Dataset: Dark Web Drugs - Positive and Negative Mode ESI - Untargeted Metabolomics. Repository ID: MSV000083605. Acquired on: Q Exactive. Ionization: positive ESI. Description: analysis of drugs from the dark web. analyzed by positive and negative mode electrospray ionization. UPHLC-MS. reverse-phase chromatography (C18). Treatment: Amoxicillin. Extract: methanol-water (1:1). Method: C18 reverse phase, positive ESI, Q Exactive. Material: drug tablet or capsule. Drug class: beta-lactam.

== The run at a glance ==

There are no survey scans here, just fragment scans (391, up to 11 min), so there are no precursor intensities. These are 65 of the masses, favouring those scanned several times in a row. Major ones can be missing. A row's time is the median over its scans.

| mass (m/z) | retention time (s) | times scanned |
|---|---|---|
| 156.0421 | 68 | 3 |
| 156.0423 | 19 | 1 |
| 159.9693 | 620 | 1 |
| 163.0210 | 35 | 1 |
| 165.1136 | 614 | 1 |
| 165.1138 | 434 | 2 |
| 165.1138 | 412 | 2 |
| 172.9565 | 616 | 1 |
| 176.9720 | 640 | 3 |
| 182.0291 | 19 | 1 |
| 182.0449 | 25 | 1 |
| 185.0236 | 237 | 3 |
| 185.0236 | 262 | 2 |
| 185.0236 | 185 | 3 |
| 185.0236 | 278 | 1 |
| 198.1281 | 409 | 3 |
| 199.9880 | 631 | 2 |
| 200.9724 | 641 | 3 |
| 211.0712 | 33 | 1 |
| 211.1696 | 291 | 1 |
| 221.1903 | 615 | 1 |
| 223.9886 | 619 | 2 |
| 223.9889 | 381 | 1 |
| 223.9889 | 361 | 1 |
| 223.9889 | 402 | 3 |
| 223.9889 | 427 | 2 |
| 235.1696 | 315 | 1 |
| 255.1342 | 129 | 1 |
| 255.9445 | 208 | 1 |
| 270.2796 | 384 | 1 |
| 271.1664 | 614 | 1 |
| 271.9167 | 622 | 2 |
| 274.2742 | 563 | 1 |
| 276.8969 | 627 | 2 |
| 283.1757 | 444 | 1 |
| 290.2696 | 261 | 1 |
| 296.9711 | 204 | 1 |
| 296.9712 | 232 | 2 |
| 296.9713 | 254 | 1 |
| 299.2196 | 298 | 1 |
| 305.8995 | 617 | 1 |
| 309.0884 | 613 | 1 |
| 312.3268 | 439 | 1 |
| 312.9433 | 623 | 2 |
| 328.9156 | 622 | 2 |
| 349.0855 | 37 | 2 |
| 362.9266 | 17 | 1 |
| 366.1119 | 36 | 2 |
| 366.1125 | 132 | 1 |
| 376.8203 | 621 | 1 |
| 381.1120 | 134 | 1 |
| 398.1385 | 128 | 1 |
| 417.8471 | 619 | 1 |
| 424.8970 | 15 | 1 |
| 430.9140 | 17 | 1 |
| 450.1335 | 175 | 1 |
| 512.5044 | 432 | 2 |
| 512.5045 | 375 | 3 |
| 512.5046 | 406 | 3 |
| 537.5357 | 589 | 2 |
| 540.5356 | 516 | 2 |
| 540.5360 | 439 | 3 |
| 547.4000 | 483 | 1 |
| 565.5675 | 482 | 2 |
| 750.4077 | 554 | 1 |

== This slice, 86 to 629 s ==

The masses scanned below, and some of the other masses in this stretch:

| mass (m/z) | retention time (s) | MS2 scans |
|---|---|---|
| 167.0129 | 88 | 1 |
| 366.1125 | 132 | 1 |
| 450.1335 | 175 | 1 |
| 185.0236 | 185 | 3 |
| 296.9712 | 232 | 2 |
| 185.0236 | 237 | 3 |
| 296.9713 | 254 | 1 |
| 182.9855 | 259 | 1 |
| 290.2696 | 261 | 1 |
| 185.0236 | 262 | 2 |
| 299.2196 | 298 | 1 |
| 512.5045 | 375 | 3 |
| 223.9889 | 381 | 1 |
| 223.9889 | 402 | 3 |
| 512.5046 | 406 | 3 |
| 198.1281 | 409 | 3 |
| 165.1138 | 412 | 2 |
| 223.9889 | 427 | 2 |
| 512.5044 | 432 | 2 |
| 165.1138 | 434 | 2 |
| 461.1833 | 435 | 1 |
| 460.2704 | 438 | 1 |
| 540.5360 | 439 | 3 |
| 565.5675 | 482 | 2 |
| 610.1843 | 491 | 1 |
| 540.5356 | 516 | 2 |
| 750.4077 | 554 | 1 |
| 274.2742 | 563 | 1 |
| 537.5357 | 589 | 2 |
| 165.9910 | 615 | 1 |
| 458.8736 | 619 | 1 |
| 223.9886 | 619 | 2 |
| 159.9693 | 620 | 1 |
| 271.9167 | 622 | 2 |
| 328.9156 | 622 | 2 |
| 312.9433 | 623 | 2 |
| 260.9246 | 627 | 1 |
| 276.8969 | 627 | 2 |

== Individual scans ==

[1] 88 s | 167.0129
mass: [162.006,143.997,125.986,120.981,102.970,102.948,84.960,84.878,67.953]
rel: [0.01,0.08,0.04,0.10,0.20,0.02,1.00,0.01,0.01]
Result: Likely inorganic or metal-containing ion. Confidence 0.80.

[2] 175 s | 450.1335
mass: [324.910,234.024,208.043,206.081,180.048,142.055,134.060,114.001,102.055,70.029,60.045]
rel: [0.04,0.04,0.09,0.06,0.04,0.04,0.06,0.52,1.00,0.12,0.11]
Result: Candidate ion formulas, none certain: C20H24N3O7S+ 0.79. Top candidate: [M+H]+ of C20H23N3O7S. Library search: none. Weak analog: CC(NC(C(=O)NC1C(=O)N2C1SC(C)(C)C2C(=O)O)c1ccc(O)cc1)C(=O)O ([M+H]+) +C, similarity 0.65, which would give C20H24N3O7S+.

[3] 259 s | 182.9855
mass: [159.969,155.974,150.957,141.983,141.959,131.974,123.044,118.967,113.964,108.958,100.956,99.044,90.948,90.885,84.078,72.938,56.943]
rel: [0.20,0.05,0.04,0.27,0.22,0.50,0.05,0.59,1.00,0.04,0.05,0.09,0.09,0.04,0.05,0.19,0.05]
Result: Likely inorganic or metal-containing ion. Confidence 0.80.

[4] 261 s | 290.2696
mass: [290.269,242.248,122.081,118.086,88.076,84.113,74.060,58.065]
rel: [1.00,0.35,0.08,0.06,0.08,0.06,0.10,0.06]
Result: C16H36NO3+; most likely C16H35NO3 as [M+H]+. No structure assigned. Confidence 0.87. Class: Organonitrogen compounds.
Candidates for C16H35NO3 [M+H]+, with the chance of each: N,N-bis(2-hydroxyethyl)dodecan-1-amine oxide, CCCCCCCCCCCC[N+]([O-])(CCO)CCO: 0.49; other: 0.51

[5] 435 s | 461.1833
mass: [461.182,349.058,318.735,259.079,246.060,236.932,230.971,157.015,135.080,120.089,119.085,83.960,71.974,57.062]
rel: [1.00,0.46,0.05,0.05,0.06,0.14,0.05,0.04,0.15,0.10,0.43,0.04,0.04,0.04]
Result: Formula: undetermined. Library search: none.

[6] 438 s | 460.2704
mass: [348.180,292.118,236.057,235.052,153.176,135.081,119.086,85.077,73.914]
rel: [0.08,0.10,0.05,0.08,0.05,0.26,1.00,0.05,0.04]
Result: Best ion formula, uncertain: C26H38NO6+. This scan alone may not settle the call. Confidence 0.69.

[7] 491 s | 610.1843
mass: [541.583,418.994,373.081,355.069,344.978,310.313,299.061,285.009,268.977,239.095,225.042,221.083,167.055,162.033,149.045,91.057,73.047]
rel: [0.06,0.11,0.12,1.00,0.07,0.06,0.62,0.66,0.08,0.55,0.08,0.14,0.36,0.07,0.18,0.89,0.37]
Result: Likely siloxane background ion. Confidence 0.95.

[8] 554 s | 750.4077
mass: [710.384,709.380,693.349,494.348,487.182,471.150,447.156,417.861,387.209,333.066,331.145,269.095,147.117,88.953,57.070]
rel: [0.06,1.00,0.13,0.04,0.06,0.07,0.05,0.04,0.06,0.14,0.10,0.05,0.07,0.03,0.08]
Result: Formula: undetermined. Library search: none.

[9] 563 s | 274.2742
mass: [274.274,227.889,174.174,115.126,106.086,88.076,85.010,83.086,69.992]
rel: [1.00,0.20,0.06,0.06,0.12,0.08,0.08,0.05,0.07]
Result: Best ion formula, uncertain: C16H36NO2+.

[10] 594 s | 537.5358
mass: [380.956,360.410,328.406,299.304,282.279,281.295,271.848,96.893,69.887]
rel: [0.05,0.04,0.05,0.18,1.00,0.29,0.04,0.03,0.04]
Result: [M+H]+ of C34H68N2O2; a weak lead is N-[2-(hexadecanoylamino)ethyl]hexadecanamide, CCCCCCCCCCCCCCCC(=O)NCCNC(=O)CCCCCCCCCCCCCCC or something close to it. Confidence 0.53. Class: Fatty Acyls. This scan alone may not settle the call.

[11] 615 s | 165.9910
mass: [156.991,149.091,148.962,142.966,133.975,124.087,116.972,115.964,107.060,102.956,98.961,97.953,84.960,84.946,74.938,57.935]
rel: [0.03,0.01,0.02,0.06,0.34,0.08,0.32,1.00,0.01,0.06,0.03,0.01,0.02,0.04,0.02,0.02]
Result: Likely inorganic or metal-containing ion. Confidence 0.80.

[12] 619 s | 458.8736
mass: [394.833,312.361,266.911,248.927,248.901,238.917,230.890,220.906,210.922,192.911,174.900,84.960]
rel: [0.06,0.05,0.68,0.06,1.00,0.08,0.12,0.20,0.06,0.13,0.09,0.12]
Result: Likely inorganic or metal-containing ion. Confidence 0.80.

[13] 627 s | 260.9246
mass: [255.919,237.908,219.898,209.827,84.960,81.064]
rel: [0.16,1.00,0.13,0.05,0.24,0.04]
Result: Likely inorganic or metal-containing ion. Confidence 0.80.

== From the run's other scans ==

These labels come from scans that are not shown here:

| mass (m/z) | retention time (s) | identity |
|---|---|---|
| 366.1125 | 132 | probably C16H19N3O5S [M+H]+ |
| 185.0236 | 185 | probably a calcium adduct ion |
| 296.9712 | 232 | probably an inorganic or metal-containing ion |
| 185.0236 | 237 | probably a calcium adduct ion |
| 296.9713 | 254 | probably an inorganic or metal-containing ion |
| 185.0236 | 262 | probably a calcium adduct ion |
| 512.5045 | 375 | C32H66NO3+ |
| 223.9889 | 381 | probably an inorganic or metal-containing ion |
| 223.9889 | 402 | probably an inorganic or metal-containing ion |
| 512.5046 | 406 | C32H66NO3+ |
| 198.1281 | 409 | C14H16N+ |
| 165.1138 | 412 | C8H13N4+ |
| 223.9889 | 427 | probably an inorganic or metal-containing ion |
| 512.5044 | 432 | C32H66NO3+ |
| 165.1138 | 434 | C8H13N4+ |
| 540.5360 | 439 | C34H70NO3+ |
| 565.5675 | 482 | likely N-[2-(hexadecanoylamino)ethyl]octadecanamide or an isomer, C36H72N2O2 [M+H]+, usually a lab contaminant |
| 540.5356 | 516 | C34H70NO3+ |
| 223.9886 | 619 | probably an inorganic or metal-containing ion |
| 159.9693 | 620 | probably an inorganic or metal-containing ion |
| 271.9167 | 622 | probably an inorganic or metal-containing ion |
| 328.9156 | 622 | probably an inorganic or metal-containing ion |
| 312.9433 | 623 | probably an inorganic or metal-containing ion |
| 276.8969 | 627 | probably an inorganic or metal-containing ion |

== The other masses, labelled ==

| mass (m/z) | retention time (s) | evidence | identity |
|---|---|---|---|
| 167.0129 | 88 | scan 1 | probably an inorganic or metal-containing ion |
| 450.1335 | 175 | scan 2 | unlabelled |
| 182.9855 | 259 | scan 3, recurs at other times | probably an inorganic or metal-containing ion (perhaps background, or a peak's tail) |
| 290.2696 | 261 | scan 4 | probably C16H35NO3 [M+H]+ |
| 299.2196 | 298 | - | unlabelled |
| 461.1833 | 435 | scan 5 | unlabelled |
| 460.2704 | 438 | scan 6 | tentatively C26H38NO6+ |
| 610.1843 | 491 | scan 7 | probably a siloxane background ion |
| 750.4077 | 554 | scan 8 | unlabelled |
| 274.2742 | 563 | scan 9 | tentatively C16H36NO2+ |
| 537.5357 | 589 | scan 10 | tentatively N-[2-(hexadecanoylamino)ethyl]hexadecanamide or an isomer, C34H68N2O2 [M+H]+, usually a lab contaminant |
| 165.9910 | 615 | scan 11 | probably an inorganic or metal-containing ion |
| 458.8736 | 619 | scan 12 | probably an inorganic or metal-containing ion |
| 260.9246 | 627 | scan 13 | probably an inorganic or metal-containing ion |